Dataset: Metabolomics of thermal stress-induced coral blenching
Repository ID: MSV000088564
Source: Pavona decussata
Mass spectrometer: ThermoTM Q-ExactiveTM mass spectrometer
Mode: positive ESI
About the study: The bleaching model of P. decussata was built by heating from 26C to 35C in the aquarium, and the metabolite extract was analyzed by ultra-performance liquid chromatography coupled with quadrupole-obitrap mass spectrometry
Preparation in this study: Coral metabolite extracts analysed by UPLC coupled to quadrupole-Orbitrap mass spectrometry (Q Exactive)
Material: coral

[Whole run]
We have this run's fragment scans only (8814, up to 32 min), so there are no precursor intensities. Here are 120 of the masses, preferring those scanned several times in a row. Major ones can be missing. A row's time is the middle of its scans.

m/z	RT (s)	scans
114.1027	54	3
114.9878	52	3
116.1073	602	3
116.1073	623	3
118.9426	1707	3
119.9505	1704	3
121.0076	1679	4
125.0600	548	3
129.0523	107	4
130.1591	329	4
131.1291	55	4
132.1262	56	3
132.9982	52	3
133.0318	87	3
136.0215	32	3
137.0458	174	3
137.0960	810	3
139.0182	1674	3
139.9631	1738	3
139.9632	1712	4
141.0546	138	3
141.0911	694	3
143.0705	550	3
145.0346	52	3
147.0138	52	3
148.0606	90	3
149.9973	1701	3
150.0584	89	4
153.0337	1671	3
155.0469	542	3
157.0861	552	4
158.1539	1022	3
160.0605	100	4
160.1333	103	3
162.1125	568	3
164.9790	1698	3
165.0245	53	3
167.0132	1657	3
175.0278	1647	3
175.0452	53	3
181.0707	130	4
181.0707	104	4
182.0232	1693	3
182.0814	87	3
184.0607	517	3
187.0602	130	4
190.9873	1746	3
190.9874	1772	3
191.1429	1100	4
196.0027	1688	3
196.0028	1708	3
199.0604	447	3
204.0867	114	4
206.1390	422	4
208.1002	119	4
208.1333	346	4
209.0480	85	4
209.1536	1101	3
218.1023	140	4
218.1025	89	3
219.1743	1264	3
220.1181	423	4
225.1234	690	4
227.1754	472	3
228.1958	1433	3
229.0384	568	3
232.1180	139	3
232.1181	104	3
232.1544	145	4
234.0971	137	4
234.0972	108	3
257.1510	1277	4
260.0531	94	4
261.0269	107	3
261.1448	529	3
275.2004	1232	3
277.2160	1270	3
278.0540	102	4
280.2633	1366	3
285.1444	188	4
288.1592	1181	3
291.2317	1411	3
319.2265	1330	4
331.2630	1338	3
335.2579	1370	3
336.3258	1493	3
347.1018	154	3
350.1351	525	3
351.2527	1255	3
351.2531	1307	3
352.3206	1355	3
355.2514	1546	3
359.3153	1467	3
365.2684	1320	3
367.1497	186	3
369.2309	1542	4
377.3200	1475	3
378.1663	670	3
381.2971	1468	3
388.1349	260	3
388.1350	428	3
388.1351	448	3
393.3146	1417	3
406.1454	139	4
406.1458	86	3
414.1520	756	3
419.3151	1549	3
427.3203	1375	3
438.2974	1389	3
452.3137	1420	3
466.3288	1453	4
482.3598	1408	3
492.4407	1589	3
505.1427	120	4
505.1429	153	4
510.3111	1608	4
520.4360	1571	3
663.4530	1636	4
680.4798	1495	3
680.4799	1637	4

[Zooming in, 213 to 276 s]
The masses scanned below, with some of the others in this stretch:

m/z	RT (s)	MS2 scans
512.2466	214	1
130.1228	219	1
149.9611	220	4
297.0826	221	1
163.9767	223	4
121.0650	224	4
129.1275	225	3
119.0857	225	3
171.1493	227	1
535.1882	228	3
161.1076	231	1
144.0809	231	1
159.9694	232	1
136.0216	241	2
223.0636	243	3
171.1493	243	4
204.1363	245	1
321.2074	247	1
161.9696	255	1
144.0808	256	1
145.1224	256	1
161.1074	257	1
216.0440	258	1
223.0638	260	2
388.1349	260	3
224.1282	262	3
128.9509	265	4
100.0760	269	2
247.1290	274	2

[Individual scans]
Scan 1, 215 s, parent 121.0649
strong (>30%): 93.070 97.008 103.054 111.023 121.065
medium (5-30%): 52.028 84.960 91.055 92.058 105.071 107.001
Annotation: Composition C8H9O+; not identified further. (p = 0.96).
Annotated peaks:
m/z 121.065 precursor
m/z 103.054 C8H7+ loss of H2O
m/z 93.070 C7H9+ loss of CO
m/z 91.055 C7H7+ loss of CH2O

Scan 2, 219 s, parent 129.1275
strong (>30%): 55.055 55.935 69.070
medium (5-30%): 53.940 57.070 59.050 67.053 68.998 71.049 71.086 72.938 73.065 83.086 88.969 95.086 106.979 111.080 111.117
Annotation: Likely formula C8H16O ([M+H]+, ion C8H17O+). (p = 0.98).
Annotated peaks:
m/z 111.117 C8H15+ loss of H2O
m/z 95.086 C7H11+
m/z 83.086 C6H11+ loss of C2H6O
m/z 73.065 C4H9O+ loss of C4H8
m/z 71.086 C5H11+ loss of C3H6O
m/z 71.049 C4H7O+ loss of C4H10
m/z 69.070 C5H9+ loss of C3H8O
m/z 59.050 C3H7O+ loss of C5H10
m/z 57.070 C4H9+ loss of C4H8O
m/z 55.055 C4H7+ loss of C4H10O
Possible structures for C8H16O [M+H]+ (probability):
1-Octen-3-ol, C=CC(O)CCCCC: 0.09
2,5-dimethylhexanal, CC(C)CCC(C)C=O: 0.04
2-methylheptanal, CCCCCC(C)C=O: 0.03
none of these: 0.84

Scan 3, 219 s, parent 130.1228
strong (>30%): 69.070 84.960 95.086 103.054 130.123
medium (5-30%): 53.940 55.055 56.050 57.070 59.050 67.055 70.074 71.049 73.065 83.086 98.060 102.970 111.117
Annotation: Composition C7H16NO+; not identified further. (p = 0.99).
Annotated peaks:
m/z 130.123 precursor
m/z 95.086 C7H11+ loss of H2O + NH3
m/z 83.086 C6H11+ loss of CH5NO
m/z 73.065 C4H9O+ loss of C3H7N
m/z 71.049 C4H7O+ loss of C3H9N
m/z 69.070 C5H9+ loss of C2H7NO
m/z 67.055 C5H7+
m/z 59.050 C3H7O+ loss of C4H9N
m/z 57.070 C4H9+ loss of C3H7NO
m/z 56.050 C3H6N+ loss of C4H10O
m/z 55.055 C4H7+ loss of C3H9NO

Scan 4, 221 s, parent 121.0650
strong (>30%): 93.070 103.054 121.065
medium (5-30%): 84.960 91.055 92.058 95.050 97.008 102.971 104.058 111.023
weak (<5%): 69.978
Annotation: Composition C8H9O+; not identified further. (p = 1.00).
Annotated peaks:
m/z 121.065 precursor
m/z 103.054 C8H7+ loss of H2O
m/z 95.050 C6H7O+ loss of C2H2
m/z 93.070 C7H9+ loss of CO
m/z 91.055 C7H7+ loss of CH2O

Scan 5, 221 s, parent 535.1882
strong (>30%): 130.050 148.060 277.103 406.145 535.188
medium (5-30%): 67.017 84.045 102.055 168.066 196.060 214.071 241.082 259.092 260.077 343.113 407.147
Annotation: Likely formula C20H30N4O13 ([M+H]+, ion C20H31N4O13+). (p = 1.00). Class: Carboxylic acids and derivatives.
Annotated peaks:
m/z 535.188 precursor
m/z 343.113 C14H19N2O8+
m/z 277.103 C10H17N2O7+
m/z 260.077 C10H14NO7+
m/z 259.092 C10H15N2O6+
m/z 241.082 C10H13N2O5+
m/z 214.071 C9H12NO5+
m/z 196.060 C9H10NO4+
m/z 168.066 C8H10NO3+
m/z 148.060 C5H10NO4+
m/z 130.050 C5H8NO3+
m/z 102.055 C4H8NO2+
m/z 84.045 C4H6NO+
Possible structures for C20H30N4O13 [M+H]+ (probability):
NC(CCC(=O)NC(CCC(=O)NC(CCC(=O)NC(CCC(=O)O)C(=O)O)C(=O)O)C(=O)O)C(=O)O (in silico): 0.15
NC(CCC(=O)NC(CCC(=O)NC(CCC(=O)O)C(=O)NC(CCC(=O)O)C(=O)O)C(=O)O)C(=O)O: 0.14
NC(CCC(=O)NC(CCC(=O)O)C(=O)NC(CCC(=O)NC(CCC(=O)O)C(=O)O)C(=O)O)C(=O)O: 0.10
none of these: 0.61

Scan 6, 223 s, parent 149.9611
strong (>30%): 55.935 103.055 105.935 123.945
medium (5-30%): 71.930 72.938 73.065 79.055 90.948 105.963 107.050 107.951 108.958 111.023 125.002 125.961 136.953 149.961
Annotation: Likely inorganic or metal-containing ion. (p = 0.80)

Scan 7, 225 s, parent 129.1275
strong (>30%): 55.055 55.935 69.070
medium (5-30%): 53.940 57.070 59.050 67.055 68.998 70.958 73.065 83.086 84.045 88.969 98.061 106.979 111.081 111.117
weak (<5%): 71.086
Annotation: Likely formula C8H16O ([M+H]+, ion C8H17O+). (p = 0.98).
Annotated peaks:
m/z 111.117 C8H15+ loss of H2O
m/z 83.086 C6H11+ loss of C2H6O
m/z 73.065 C4H9O+ loss of C4H8
m/z 71.086 C5H11+ loss of C3H6O
m/z 69.070 C5H9+ loss of C3H8O
m/z 67.055 C5H7+
m/z 59.050 C3H7O+ loss of C5H10
m/z 57.070 C4H9+ loss of C4H8O
m/z 55.055 C4H7+ loss of C4H10O
Possible structures for C8H16O [M+H]+ (probability):
1-Octen-3-ol, C=CC(O)CCCCC: 0.09
2,5-dimethylhexanal, CC(C)CCC(C)C=O: 0.04
2-methylheptanal, CCCCCC(C)C=O: 0.03
none of these: 0.84

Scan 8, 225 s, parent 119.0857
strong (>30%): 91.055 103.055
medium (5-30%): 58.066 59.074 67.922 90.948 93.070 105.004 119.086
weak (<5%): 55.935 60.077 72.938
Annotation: Composition C9H11+; not identified further. (p = 0.98).
Annotated peaks:
m/z 119.086 precursor
m/z 103.055 C8H7+ loss of CH4
m/z 93.070 C7H9+ loss of C2H2
m/z 91.055 C7H7+ loss of C2H4

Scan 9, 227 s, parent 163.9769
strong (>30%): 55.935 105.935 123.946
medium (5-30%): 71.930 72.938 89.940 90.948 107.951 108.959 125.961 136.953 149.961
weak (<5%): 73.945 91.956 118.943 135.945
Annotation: Likely inorganic or metal-containing ion. (p = 0.80)

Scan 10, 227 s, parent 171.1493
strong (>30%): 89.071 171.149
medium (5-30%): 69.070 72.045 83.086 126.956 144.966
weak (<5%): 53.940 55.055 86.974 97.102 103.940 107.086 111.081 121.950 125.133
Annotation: Likely formula C9H18N2O ([M+H]+, ion C9H19N2O+). (p = 0.91).
Annotated peaks:
m/z 171.149 precursor
m/z 97.102 C7H13+ loss of C2H6N2O
m/z 89.071 C3H9N2O+ loss of C6H10
m/z 83.086 C6H11+ loss of C3H8N2O
m/z 72.045 C3H6NO+ loss of C6H13N
m/z 69.070 C5H9+
m/z 55.055 C4H7+
Possible structures for C9H18N2O [M+H]+ (probability):
3-Cyclohexyl-1,1-dimethylurea, CN(C)C(=O)NC1CCCCC1: 0.49
none of these: 0.51

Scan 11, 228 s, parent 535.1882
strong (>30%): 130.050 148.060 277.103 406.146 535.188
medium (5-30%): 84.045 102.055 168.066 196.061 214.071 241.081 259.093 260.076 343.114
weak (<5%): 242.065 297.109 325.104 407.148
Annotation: Likely formula C20H30N4O13 ([M+H]+, ion C20H31N4O13+). (p = 1.00).
Annotated peaks:
m/z 535.188 precursor
m/z 406.146 C15H24N3O10+
m/z 343.114 C14H19N2O8+
m/z 277.103 C10H17N2O7+
m/z 259.093 C10H15N2O6+
m/z 214.071 C9H12NO5+
m/z 196.061 C9H10NO4+
m/z 168.066 C8H10NO3+
m/z 148.060 C5H10NO4+
m/z 130.050 C5H8NO3+
m/z 102.055 C4H8NO2+
m/z 84.045 C4H6NO+
Possible structures for C20H30N4O13 [M+H]+ (probability):
NC(CCC(=O)NC(CCC(=O)NC(CCC(=O)NC(CCC(=O)O)C(=O)O)C(=O)O)C(=O)O)C(=O)O (in silico): 0.15
NC(CCC(=O)NC(CCC(=O)NC(CCC(=O)O)C(=O)NC(CCC(=O)O)C(=O)O)C(=O)O)C(=O)O: 0.14
NC(CCC(=O)NC(CCC(=O)O)C(=O)NC(CCC(=O)NC(CCC(=O)O)C(=O)O)C(=O)O)C(=O)O: 0.10
none of these: 0.61

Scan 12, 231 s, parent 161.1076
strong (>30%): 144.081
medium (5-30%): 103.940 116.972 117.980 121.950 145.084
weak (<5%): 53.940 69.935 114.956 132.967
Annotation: Tentatively Tryptamine, NCCc1c[nH]c2ccccc12 (C10H12N2, [M+H]+). (p = 0.65).
Annotated peaks:
m/z 144.081 C10H10N+ loss of NH3
Possible structures for C10H12N2 [M+H]+ (probability):
Tryptamine, NCCc1c[nH]c2ccccc12: 0.65
none of these: 0.35

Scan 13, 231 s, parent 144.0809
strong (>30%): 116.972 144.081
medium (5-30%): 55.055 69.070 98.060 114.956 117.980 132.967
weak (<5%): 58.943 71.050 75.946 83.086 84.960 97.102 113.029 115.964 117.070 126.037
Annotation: Appears at about the same time as scan 12, and together they fit one molecule, C10H12N2, as [M+H]+ there and [M+H-NH3]+ here. That would make the ion C10H10N+.

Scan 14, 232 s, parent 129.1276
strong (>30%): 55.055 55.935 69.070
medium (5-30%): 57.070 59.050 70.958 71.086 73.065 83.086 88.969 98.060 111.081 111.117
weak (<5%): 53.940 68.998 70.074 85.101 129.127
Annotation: Likely formula C8H16O ([M+H]+, ion C8H17O+). (p = 0.98).
Annotated peaks:
m/z 129.127 precursor
m/z 111.117 C8H15+ loss of H2O
m/z 85.101 C6H13+ loss of C2H4O
m/z 83.086 C6H11+ loss of C2H6O
m/z 73.065 C4H9O+ loss of C4H8
m/z 71.086 C5H11+ loss of C3H6O
m/z 69.070 C5H9+ loss of C3H8O
m/z 59.050 C3H7O+ loss of C5H10
m/z 57.070 C4H9+ loss of C4H8O
m/z 55.055 C4H7+ loss of C4H10O
Possible structures for C8H16O [M+H]+ (probability):
1-Octen-3-ol, C=CC(O)CCCCC: 0.09
2,5-dimethylhexanal, CC(C)CCC(C)C=O: 0.04
2-methylheptanal, CCCCCC(C)C=O: 0.03
none of these: 0.84

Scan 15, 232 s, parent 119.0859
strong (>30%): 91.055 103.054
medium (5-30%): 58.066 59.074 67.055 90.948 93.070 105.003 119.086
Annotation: Composition C9H11+; not identified further. (p = 0.98).
Annotated peaks:
m/z 119.086 precursor
m/z 103.054 C8H7+ loss of CH4
m/z 93.070 C7H9+ loss of C2H2
m/z 91.055 C7H7+ loss of C2H4

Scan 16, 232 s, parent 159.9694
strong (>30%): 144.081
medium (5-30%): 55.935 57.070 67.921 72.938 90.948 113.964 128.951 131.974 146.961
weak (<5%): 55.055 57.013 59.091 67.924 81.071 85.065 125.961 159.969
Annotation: Likely inorganic or metal-containing ion. (p = 0.80)

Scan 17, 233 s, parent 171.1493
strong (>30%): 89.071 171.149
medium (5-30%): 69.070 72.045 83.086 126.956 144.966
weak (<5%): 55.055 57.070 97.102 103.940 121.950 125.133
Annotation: Likely formula C9H18N2O ([M+H]+, ion C9H19N2O+). (p = 0.91).
Annotated peaks:
m/z 171.149 precursor
m/z 89.071 C3H9N2O+ loss of C6H10
m/z 83.086 C6H11+ loss of C3H8N2O
m/z 72.045 C3H6NO+ loss of C6H13N
m/z 69.070 C5H9+
m/z 55.055 C4H7+
Possible structures for C9H18N2O [M+H]+ (probability):
3-Cyclohexyl-1,1-dimethylurea, CN(C)C(=O)NC1CCCCC1: 0.49
none of these: 0.51

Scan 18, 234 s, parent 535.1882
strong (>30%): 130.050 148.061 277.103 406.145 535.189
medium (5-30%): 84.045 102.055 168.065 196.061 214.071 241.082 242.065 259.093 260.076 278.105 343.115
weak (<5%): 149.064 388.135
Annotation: Likely formula C20H30N4O13 ([M+H]+, ion C20H31N4O13+). (p = 1.00).
Annotated peaks:
m/z 535.189 precursor
m/z 406.145 C15H24N3O10+
m/z 388.135 C15H22N3O9+
m/z 343.115 C14H19N2O8+
m/z 277.103 C10H17N2O7+
m/z 259.093 C10H15N2O6+
m/z 241.082 C10H13N2O5+
m/z 214.071 C9H12NO5+
m/z 196.061 C9H10NO4+
m/z 168.065 C8H10NO3+
m/z 148.061 C5H10NO4+
m/z 130.050 C5H8NO3+
m/z 102.055 C4H8NO2+
m/z 84.045 C4H6NO+
Possible structures for C20H30N4O13 [M+H]+ (probability):
NC(CCC(=O)NC(CCC(=O)NC(CCC(=O)NC(CCC(=O)O)C(=O)O)C(=O)O)C(=O)O)C(=O)O (in silico): 0.15
NC(CCC(=O)NC(CCC(=O)NC(CCC(=O)O)C(=O)NC(CCC(=O)O)C(=O)O)C(=O)O)C(=O)O: 0.14
NC(CCC(=O)NC(CCC(=O)O)C(=O)NC(CCC(=O)NC(CCC(=O)O)C(=O)O)C(=O)O)C(=O)O: 0.10
none of these: 0.61

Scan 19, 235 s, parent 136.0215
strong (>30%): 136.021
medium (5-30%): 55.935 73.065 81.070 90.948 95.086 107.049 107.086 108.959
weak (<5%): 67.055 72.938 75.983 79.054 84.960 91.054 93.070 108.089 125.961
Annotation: No formula scored well. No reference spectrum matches.

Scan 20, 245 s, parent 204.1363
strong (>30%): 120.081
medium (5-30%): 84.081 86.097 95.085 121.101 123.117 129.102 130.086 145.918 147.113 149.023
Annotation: By mass alone: 147.113 C6H15N2O2+, 123.117 C9H15+, 121.101 C9H13+, 95.085 C7H11+, 86.097 C5H12N+, 84.081 C5H10N+. Often a marker: 86.097 (leucine or isoleucine immonium), 84.081 (lysine or pipecolate immonium); isomers are possible. No formula scored well. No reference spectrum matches.

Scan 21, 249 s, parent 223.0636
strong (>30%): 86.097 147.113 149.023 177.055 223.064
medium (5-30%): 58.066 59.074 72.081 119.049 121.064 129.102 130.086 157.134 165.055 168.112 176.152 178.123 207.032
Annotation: By mass alone: 58.066 C3H8N+. No formula scored well. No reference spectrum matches.

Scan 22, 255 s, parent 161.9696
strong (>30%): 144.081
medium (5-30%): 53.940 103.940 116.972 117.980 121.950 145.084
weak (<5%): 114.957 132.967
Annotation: Likely inorganic or metal-containing ion. (p = 0.80)

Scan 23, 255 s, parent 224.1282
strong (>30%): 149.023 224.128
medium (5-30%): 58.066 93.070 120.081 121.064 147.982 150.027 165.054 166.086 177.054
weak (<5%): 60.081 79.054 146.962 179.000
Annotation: Best ion formula, uncertain: C12H18NO3+. The call may need more than this one scan.

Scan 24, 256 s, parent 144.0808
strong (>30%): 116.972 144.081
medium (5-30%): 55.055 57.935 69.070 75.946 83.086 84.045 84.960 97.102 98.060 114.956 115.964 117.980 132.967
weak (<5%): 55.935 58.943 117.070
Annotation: Composition C10H10N+; not identified further. Another ion of the same compound would help confirm this.

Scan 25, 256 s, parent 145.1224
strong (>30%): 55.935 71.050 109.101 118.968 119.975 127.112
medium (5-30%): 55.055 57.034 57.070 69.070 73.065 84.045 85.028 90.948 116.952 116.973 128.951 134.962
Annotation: Likely formula C8H16O2 ([M+H]+, ion C8H17O2+).

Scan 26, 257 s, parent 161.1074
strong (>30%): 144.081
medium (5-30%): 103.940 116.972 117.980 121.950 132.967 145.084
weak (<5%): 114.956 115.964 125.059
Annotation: Tentatively Tryptamine, NCCc1c[nH]c2ccccc12 (C10H12N2, [M+H]+). (p = 0.65).
Annotated peaks:
m/z 144.081 C10H10N+ loss of NH3
Possible structures for C10H12N2 [M+H]+ (probability):
Tryptamine, NCCc1c[nH]c2ccccc12: 0.65
none of these: 0.35

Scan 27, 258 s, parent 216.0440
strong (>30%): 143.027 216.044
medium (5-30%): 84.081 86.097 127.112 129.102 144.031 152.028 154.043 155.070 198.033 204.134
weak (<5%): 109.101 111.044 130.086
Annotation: Best ion formula, uncertain: C7H10N3O3S+. (p = 0.79).
Annotated peaks:
m/z 216.044 precursor
m/z 198.033 C7H8N3O2S+ loss of H2O
m/z 154.043 C6H8N3S+ loss of CH2O3
m/z 152.028 C6H6N3S+ loss of CH2O2 + H2O
m/z 143.027 C5H7N2OS+ loss of C2H3NO2
m/z 111.044 C6H7O2+
m/z 84.081 C5H10N+

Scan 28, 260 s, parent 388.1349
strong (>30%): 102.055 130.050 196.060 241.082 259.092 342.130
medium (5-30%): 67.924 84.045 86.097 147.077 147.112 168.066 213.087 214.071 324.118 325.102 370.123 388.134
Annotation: Composition C15H22N3O9+; not identified further. (p = 0.93).
Annotated peaks:
m/z 388.134 precursor
m/z 342.130 C14H20N3O7+ loss of CH2O2
m/z 325.102 C14H17N2O7+ loss of CH5NO2
m/z 241.082 C10H13N2O5+
m/z 214.071 C9H12NO5+
m/z 213.087 C9H13N2O4+
m/z 196.060 C9H10NO4+
m/z 168.066 C8H10NO3+
m/z 147.112 C6H15N2O2+
m/z 147.077 C5H11N2O3+
m/z 130.050 C5H8NO3+
m/z 102.055 C4H8NO2+
m/z 86.097 C5H12N+
m/z 84.045 C4H6NO+

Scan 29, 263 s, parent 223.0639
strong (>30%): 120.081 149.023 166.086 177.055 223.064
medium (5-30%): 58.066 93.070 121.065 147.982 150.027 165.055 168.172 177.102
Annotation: By mass alone: 121.065 C8H9O+, 120.081 C8H10N+, 93.070 C7H9+, 58.066 C3H8N+. Often a marker: 120.081 (phenylalanine immonium); isomers are possible. No formula scored well. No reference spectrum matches.

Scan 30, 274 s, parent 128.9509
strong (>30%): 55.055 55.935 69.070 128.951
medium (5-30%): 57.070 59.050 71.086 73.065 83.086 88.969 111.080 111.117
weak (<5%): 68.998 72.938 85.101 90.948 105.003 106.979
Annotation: No formula scored well. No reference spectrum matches.

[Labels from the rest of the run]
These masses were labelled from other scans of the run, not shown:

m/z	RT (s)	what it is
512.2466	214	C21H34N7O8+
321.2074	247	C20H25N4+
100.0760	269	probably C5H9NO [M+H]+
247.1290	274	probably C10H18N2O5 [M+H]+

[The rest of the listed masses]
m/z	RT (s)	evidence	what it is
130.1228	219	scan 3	C7H16NO+
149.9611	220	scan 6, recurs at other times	probably an inorganic or metal-containing ion (perhaps background, or a peak's tail)
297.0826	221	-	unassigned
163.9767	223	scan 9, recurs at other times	probably an inorganic or metal-containing ion (perhaps background, or a peak's tail)
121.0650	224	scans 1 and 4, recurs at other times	C8H9O+ (perhaps background, or a peak's tail)
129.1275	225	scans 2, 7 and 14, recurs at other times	probably C8H16O [M+H]+ (perhaps background, or a peak's tail)
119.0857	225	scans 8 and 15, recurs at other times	C9H11+ (perhaps background, or a peak's tail)
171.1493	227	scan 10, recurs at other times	probably C9H18N2O [M+H]+ (perhaps background, or a peak's tail)
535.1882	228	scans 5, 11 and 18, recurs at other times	probably C20H30N4O13 [M+H]+ (perhaps background, or a peak's tail)
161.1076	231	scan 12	tentatively Tryptamine, C10H12N2 [M+H]+
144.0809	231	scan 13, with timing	probably [M+H-NH3]+ of the molecule that gives 161.1076 (tentatively Tryptamine)
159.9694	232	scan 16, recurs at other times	probably an inorganic or metal-containing ion (perhaps background, or a peak's tail)
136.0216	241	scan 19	unassigned
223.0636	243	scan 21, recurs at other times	unassigned (perhaps background, or a peak's tail)
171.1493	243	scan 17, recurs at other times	probably C9H18N2O [M+H]+ (perhaps background, or a peak's tail)
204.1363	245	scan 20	unassigned
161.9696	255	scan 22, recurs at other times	probably an inorganic or metal-containing ion (perhaps background, or a peak's tail)
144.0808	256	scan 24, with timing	probably [M+H-NH3]+ of the molecule that gives 161.1074 (tentatively Tryptamine)
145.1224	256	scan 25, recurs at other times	probably C8H16O2 [M+H]+ (perhaps background, or a peak's tail)
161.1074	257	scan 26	tentatively Tryptamine, C10H12N2 [M+H]+
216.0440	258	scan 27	tentatively C7H10N3O3S+
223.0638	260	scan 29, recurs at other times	unassigned (perhaps background, or a peak's tail)
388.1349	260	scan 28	C15H22N3O9+
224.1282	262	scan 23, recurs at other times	tentatively C12H18NO3+ (perhaps background, or a peak's tail)
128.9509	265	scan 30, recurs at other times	unassigned (perhaps background, or a peak's tail)

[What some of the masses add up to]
- At 231 s, 2 masses probably come from one molecule, tentatively Tryptamine (C10H12N2): 161.1076 [M+H]+ and 144.0809 [M+H-NH3]+.
- At 257 s, 2 masses probably come from one molecule, tentatively Tryptamine (C10H12N2): 161.1074 [M+H]+ and 144.0808 [M+H-NH3]+.